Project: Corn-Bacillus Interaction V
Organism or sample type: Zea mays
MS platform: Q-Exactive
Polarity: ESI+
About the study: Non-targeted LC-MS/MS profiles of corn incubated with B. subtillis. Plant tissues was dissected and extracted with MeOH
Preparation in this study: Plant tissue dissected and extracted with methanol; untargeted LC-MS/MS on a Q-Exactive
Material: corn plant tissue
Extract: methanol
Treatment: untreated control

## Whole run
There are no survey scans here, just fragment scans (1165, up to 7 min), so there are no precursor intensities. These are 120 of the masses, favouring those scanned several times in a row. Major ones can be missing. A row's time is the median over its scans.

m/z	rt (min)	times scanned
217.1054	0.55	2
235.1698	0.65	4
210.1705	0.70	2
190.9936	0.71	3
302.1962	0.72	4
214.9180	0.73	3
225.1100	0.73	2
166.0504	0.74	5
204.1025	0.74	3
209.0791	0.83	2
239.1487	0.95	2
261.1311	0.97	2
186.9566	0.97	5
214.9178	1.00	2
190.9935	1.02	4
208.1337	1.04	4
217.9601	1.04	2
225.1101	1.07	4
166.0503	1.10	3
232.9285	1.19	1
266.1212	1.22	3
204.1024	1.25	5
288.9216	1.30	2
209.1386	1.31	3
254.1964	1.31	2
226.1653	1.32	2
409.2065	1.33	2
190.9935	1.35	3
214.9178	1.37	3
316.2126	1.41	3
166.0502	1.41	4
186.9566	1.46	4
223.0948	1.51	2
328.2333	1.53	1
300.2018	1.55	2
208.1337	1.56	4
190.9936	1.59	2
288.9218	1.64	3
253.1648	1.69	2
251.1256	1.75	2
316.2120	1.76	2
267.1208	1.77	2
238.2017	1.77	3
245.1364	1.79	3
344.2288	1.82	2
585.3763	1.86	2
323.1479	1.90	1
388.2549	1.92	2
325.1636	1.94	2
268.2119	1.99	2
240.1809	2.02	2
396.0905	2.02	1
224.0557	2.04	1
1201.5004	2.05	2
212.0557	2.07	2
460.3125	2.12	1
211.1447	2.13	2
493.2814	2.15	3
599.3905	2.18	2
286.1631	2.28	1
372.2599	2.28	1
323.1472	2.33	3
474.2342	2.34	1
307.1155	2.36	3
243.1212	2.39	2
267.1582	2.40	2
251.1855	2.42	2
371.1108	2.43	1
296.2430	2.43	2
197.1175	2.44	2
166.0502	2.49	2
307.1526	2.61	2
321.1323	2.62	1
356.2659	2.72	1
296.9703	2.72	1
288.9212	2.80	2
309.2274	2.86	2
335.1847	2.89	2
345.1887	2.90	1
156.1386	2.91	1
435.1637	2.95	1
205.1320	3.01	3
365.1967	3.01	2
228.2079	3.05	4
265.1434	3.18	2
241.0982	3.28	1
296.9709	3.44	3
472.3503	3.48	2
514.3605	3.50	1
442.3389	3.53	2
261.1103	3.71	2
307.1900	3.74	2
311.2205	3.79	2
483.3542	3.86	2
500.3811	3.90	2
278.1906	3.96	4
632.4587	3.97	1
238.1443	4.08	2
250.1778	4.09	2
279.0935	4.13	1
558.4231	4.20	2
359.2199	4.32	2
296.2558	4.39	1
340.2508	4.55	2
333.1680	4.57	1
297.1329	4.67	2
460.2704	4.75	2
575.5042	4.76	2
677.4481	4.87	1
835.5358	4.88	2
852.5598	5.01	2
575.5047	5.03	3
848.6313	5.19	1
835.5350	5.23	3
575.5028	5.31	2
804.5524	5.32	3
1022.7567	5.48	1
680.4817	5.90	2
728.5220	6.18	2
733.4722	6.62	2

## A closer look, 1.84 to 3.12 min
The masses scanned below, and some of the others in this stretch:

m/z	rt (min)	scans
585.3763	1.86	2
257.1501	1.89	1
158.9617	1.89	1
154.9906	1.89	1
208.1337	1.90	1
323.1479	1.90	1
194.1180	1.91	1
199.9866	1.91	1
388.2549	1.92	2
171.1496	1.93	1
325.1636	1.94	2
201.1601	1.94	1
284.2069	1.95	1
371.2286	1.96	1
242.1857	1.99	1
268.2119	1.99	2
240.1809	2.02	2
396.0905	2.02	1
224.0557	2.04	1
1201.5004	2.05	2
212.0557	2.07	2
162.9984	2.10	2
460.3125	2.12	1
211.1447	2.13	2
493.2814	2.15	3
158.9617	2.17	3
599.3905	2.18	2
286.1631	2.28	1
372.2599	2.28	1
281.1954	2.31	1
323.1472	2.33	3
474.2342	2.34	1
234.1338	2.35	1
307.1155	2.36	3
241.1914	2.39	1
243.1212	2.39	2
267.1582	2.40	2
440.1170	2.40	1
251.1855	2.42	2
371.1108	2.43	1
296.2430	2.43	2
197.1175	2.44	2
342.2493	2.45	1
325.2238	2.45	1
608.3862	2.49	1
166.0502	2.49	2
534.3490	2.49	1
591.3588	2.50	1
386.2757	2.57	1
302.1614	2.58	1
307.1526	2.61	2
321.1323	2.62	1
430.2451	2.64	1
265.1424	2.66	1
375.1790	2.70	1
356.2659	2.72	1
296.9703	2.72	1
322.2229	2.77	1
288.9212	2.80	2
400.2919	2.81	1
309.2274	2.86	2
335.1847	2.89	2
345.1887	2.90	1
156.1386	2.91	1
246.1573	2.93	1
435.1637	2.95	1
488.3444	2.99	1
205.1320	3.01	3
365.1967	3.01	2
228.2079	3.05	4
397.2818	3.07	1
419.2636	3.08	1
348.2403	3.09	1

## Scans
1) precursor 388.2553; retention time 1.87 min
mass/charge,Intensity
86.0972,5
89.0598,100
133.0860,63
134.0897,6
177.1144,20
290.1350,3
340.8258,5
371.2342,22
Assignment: [M+NH4]+ of C16H34O9, probably Octaethylene glycol, OCCOCCOCCOCCOCCOCCOCCOCCO. (p = 0.90). Class: Organooxygen compounds.
Chance of each structure for C16H34O9 [M+NH4]+: Octaethylene glycol, OCCOCCOCCOCCOCCOCCOCCOCCO: 90%; not listed: 10%
Assigned peaks: 177.1144 C11H15NO+•; 133.0860 C6H13O3+ (piece *CCOCCOCCO); 89.0598 C4H9O2+ (piece *CCOCCO)

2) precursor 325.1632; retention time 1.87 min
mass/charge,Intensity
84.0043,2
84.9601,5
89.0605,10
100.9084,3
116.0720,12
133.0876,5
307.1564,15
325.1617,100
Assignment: Best ion formula, uncertain: C15H26NaO6+. A better scan would help confirm this.

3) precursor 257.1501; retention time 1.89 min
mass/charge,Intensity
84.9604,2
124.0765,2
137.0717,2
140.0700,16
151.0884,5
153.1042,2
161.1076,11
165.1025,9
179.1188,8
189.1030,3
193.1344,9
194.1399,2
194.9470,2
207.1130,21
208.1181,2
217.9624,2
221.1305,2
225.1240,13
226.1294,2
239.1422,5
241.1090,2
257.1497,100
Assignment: Formula C12H20N2O4 ([M+H]+), rings plus double bonds: 4. No structure assigned.
Assigned peaks: 257.1497 precursor; 225.1240 C11H17N2O3+ (CH4O lost); 207.1130 C11H15N2O2+; 193.1344 C11H17N2O+ (CH2O2 + H2O lost); 189.1030 C11H13N2O+; 179.1188 C10H15N2O+ (C2H6O3 lost); 165.1025 C9H13N2O+ (C3H8O3 lost); 161.1076 C10H13N2+; 140.0700 C7H10NO2+; 137.0717 C7H9N2O+; 124.0765 C7H10NO+

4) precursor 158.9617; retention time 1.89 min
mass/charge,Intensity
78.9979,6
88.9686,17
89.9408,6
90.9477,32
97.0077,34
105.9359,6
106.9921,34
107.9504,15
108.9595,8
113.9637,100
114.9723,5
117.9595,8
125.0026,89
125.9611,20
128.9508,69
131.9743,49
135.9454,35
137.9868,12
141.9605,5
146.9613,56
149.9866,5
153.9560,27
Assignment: Likely salt cluster ion. (p = 0.80)

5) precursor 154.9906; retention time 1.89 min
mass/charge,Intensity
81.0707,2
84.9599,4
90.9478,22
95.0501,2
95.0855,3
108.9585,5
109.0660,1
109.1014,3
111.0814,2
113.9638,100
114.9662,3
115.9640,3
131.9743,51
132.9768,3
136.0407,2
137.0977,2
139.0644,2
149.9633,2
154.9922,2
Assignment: Probably not a sample metabolite as such: iron adduct ion, FeC4H7N2O+. (p = 0.92)

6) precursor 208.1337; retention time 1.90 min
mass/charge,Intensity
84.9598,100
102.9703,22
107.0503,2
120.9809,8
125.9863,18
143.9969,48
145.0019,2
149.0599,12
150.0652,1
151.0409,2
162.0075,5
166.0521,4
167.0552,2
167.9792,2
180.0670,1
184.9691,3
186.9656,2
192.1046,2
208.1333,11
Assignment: Best ion formula, uncertain: C12H18NO2+. Much of the strong signal is not assigned to this ion.

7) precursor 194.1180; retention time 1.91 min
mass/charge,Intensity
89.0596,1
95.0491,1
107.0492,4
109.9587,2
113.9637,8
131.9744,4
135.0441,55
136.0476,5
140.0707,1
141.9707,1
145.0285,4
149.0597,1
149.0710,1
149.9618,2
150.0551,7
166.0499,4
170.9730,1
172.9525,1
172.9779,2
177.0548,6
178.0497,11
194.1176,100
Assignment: C11H16NO2+; most likely C11H15NO2 as [M+H]+. No structure assigned. (p = 0.73).
Assigned peaks: 194.1176 precursor; 150.0551 C8H8NO2+ (C3H8 lost); 135.0441 C8H7O2+ (C3H9N lost); 107.0492 C7H7O+ (C4H9NO lost)

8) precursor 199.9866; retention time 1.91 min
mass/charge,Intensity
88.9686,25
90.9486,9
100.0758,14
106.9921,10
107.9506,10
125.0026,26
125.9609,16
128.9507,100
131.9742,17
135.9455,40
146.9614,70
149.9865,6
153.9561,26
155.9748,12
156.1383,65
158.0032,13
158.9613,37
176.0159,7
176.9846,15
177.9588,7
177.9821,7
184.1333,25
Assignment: Likely inorganic or metal-containing ion. (p = 0.80)

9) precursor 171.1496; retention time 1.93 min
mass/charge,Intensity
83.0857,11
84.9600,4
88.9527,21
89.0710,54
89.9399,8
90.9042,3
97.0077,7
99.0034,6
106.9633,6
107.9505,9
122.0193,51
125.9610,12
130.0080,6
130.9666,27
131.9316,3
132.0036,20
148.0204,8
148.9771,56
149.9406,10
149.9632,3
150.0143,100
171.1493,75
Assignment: Best ion formula, uncertain: C9H19N2O+. May be an in-source fragment. Much of the strong signal is not assigned to this ion.

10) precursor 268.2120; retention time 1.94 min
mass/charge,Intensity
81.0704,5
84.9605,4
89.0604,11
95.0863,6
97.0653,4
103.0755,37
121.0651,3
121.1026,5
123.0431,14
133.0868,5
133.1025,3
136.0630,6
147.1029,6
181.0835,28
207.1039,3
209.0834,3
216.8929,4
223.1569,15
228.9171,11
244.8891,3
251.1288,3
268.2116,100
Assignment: Best ion formula, uncertain: C12H30NO5+.

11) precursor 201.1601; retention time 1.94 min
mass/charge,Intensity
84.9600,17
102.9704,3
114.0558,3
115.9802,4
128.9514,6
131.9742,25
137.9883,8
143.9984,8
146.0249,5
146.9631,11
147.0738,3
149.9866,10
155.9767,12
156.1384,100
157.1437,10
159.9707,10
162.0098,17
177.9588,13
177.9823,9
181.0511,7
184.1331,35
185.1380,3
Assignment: Ion formula C10H21N2O2+; adduct and structure open. (p = 0.98).
Assigned peaks: 184.1331 C10H18NO2+ (NH3 lost); 156.1384 C9H18NO+ (CH3NO lost)

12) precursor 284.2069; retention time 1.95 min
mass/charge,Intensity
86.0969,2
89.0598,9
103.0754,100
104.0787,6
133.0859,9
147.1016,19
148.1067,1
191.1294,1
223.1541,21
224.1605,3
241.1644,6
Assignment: Tentatively 2,5,8,11,14,17-Hexaoxaoctadecane, COCCOCCOCCOCCOCCOC (C12H26O6, [M+NH4]+). (p = 0.54).
Chance of each structure for C12H26O6 [M+NH4]+: 2,5,8,11,14,17-Hexaoxaoctadecane, COCCOCCOCCOCCOCCOC: 54%; not listed: 46%
Assigned peaks: 223.1541 C10H23O5+ (C2H7NO lost); 147.1016 C7H15O3+; 133.0859 C6H13O3+; 103.0754 C5H11O2+; 89.0598 C4H9O2+

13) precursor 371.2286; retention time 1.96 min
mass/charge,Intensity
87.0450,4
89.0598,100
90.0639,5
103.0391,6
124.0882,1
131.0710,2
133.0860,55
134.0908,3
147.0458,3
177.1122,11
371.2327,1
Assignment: Comes out with scan 1, and the two masses fit one molecule, C16H34O9, as [M+NH4]+ there and [M+H]+ here. [M+H]+ of C16H34O9: Octaethylene glycol, OCCOCCOCCOCCOCCOCCOCCOCCO. (p = 0.91).
Chance of each structure for C16H34O9 [M+H]+: Octaethylene glycol, OCCOCCOCCOCCOCCOCCOCCOCCO: 91%; not listed: 9%
Assigned peaks: 177.1122 C8H17O4+ (piece *CCOCCOCCOCCO); 133.0860 C6H13O3+ (piece *CCOCCOCCO); 103.0391 C4H7O3+; 89.0598 C4H9O2+ (piece *CCOCCO); 87.0450 C4H7O2+

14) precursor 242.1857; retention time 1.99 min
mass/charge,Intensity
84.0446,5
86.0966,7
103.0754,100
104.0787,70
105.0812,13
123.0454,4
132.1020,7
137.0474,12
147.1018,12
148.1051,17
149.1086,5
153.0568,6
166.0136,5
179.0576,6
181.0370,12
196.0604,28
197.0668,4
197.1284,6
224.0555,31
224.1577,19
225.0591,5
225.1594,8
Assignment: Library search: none. No confident formula. Low-mass fragments fit 132.1020 C6H14NO2+, 103.0754 C5H11O2+, 86.0966 C5H12N+.

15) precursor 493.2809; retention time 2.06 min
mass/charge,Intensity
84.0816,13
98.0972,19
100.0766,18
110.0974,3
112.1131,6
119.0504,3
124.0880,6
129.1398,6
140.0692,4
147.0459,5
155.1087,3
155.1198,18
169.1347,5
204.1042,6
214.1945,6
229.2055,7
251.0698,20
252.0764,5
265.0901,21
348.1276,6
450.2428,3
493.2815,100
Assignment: Ion formula C28H37N4O4+; adduct and structure open. May be an in-source fragment. (p = 0.97).
Assigned peaks: 493.2815 precursor; 252.0764 C14H10N3O2+; 251.0698 C16H11O3+; 140.0692 C5H8N4O+•; 112.1131 C7H14N+; 110.0974 C7H12N+; 100.0766 C5H10NO+; 98.0972 C6H12N+; 84.0816 C5H10N+

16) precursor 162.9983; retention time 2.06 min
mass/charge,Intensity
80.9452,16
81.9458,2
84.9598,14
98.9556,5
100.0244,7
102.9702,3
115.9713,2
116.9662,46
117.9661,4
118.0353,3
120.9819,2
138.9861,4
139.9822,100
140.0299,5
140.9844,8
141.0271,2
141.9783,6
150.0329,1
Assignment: Likely inorganic or metal-containing ion. (p = 0.80)

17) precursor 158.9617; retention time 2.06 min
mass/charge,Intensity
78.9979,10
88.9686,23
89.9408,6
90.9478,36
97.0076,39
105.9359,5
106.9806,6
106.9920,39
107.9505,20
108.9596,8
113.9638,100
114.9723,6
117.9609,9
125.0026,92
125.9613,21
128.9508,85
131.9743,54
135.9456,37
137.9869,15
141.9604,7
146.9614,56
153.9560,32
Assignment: Likely salt cluster ion. (p = 0.80)

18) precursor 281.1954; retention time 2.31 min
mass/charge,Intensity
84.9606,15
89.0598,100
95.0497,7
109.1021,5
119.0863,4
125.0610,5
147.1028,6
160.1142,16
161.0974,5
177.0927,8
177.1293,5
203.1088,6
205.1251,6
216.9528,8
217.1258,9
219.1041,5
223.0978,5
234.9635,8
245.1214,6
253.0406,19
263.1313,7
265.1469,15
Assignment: Best ion formula, uncertain: C13H29O6+. (p = 0.63).
Assigned peaks: 119.0863 C9H11+; 109.1021 C8H13+; 95.0497 C6H7O+; 89.0598 C4H9O2+

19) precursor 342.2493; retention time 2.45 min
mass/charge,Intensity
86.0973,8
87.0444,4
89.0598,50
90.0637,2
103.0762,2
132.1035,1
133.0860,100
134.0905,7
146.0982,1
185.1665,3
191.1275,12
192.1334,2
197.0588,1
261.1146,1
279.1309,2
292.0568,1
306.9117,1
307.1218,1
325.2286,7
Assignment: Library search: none. No confident formula. Low-mass fragments fit 133.0860 C6H13O3+, 89.0598 C4H9O2+. Possible markers: 133.0860 (polyethylene glycol unit), 89.0598 (polyethylene glycol unit).

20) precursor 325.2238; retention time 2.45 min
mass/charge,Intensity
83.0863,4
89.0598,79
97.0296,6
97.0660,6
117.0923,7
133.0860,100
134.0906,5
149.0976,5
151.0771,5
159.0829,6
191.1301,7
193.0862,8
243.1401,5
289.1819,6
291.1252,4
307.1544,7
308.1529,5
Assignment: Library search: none. Tentative formulas, best first: C15H33O7+ 0.15. Low-mass fragments fit 133.0860 C6H13O3+, 89.0598 C4H9O2+. Possible markers: 133.0860 (polyethylene glycol unit), 89.0598 (polyethylene glycol unit).

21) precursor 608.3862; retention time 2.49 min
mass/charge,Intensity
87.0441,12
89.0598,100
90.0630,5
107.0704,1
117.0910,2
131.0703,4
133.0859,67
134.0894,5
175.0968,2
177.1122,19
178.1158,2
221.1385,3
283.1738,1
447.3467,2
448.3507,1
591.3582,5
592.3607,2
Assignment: Neutral formula C26H54O14 ([M+NH4]+); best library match HO-PEG13-OH, SMILES OCCOCCOCCOCCOCCOCCOCCOCCOCCOCCOCCOCCOCCO. Isomers are not excluded.
Assigned peaks: 221.1385 C10H21O5+ (piece *CCOCCOCCOCCOCCO); 177.1122 C8H17O4+ (piece *CCOCCOCCOCCO); 133.0859 C6H13O3+ (piece *CCOCCOCCO); 117.0910 C6H13O2+; 89.0598 C4H9O2+ (piece *CCOCCO); 87.0441 C4H7O2+

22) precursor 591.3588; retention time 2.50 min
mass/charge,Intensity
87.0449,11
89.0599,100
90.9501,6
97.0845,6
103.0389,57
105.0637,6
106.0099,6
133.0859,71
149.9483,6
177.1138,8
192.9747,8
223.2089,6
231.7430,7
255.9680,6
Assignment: Appears at about the same time as scan 21, and the two masses fit one molecule, C26H54O14, as [M+NH4]+ there and [M+H]+ here. The ion is then C26H55O14+.
Assigned peaks: 133.0859 C6H13O3+; 103.0389 C4H7O3+; 89.0599 C4H9O2+; 87.0449 C4H7O2+

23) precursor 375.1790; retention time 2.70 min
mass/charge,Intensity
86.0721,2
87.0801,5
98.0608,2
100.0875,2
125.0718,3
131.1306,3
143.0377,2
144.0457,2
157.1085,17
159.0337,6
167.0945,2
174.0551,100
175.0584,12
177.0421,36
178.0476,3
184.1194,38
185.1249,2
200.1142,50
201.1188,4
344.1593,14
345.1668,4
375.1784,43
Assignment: Best ion formula, uncertain: C17H23N6O4+. (p = 0.51).
Assigned peaks: 375.1784 precursor; 344.1593 C16H20N6O3+•; 200.1142 C7H14N5O2+; 184.1194 C7H14N5O+; 177.0421 C9H7NO3+•; 174.0551 C10H8NO2+; 157.1085 C6H13N4O+; 87.0801 C5H11O+

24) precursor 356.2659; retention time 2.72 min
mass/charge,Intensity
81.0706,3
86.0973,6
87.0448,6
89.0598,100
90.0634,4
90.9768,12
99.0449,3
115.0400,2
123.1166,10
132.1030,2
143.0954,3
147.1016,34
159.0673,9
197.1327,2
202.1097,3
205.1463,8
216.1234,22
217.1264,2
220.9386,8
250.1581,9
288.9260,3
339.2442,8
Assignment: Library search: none. No confident formula. Low-mass fragments fit 147.1016 C7H15O3+, 123.1166 C9H15+, 89.0598 C4H9O2+, 87.0448 C4H7O2+. Possible markers: 89.0598 (polyethylene glycol unit).

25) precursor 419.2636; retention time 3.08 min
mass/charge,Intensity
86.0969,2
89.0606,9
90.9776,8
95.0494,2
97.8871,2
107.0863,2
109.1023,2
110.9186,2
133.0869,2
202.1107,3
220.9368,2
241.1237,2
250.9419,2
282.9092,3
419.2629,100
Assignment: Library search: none. No confident formula. Low-mass fragments fit 107.0863 C8H11+, 95.0494 C6H7O+, 86.0969 C5H12N+. Possible markers: 86.0969 (leucine or isoleucine immonium).

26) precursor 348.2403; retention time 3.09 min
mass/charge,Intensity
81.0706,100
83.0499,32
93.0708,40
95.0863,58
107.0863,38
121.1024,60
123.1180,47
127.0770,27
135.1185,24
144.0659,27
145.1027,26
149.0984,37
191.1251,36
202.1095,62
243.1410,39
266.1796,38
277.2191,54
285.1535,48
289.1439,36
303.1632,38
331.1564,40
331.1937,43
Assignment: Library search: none. No confident formula. Low-mass fragments fit 144.0659 C6H10NO3+, 107.0863 C8H11+, 95.0863 C7H11+, 83.0499 C5H7O+, 81.0706 C6H9+.

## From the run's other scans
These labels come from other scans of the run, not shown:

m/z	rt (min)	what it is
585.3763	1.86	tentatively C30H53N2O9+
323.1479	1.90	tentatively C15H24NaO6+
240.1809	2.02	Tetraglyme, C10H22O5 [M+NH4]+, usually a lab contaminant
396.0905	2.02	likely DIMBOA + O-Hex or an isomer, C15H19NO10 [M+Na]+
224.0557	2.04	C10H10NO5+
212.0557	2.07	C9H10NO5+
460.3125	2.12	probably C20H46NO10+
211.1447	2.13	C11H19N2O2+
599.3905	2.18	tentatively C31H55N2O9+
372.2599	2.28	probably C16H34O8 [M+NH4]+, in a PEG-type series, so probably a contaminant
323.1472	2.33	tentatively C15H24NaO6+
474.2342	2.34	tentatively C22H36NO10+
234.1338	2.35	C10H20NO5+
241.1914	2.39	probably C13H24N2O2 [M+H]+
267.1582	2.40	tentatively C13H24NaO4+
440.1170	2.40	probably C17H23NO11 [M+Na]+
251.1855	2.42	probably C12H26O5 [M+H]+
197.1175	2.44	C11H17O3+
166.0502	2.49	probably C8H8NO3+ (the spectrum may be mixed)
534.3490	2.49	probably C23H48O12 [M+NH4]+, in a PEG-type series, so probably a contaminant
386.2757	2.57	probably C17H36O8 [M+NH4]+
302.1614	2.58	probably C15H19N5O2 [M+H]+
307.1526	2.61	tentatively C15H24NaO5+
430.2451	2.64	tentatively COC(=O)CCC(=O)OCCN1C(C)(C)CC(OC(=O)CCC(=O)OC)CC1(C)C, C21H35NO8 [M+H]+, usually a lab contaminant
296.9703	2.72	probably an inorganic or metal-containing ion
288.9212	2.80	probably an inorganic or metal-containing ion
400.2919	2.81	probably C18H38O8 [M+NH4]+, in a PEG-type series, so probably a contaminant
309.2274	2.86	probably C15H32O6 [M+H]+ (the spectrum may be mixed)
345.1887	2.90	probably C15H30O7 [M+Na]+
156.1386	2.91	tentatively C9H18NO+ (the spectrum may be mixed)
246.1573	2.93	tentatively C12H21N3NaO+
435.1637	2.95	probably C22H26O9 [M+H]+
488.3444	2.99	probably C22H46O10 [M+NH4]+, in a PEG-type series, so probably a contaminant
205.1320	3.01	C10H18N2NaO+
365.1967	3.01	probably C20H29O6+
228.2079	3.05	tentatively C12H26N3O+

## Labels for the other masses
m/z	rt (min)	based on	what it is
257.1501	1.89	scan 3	probably C12H20N2O4 [M+H]+
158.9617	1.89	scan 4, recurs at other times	probably a salt cluster ion (perhaps background, or a peak's tail)
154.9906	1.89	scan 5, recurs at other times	probably an iron adduct ion (perhaps background, or a peak's tail)
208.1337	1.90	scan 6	tentatively C12H18NO2+ (the spectrum may be mixed)
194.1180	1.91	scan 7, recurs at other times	probably C11H15NO2 [M+H]+ (perhaps background, or a peak's tail)
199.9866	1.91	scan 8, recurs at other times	probably an inorganic or metal-containing ion (perhaps background, or a peak's tail)
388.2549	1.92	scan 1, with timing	probably [M+NH4]+ of the molecule that gives 371.2286 (Octaethylene glycol), usually a lab contaminant
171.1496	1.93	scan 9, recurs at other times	tentatively C9H19N2O+ (the spectrum may be mixed) (perhaps background, or a peak's tail)
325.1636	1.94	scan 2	tentatively C15H26NaO6+
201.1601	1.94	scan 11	C10H21N2O2+
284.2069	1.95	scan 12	tentatively 2,5,8,11,14,17-Hexaoxaoctadecane, C12H26O6 [M+NH4]+, usually a lab contaminant
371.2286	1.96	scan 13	Octaethylene glycol, C16H34O9 [M+H]+, usually a lab contaminant
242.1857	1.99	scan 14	unknown
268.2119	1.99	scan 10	tentatively C12H30NO5+
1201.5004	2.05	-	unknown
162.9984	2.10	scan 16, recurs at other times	probably an inorganic or metal-containing ion (perhaps background, or a peak's tail)
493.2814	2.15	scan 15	probably C28H37N4O4+
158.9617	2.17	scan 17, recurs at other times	probably a salt cluster ion (perhaps background, or a peak's tail)
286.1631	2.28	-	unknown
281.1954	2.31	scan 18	tentatively C13H29O6+
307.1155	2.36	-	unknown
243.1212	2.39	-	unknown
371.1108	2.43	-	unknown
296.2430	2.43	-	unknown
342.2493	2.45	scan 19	unknown
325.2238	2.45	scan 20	unknown
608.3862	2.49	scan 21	putatively HO-PEG13-OH, C26H54O14 [M+NH4]+, usually a lab contaminant
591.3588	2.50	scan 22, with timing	probably [M+H]+ of the molecule that gives 608.3862 (putatively HO-PEG13-OH), usually a lab contaminant
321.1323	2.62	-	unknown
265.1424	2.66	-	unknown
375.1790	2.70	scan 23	tentatively C17H23N6O4+
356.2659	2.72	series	likely a PEG-type polymer or detergent, one of a series 44.026 Da apart in neutral mass
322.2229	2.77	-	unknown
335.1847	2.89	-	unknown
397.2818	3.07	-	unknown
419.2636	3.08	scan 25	unknown
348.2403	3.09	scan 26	unknown

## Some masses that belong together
- At 1.96 min, 2 masses probably come from one molecule, Octaethylene glycol (C16H34O9), usually a lab contaminant: 371.2286 [M+H]+ and 388.2549 [M+NH4]+.
- At 2.49 min, 2 masses probably come from one molecule, putatively HO-PEG13-OH (C26H54O14), usually a lab contaminant: 608.3862 [M+NH4]+ and 591.3588 [M+H]+.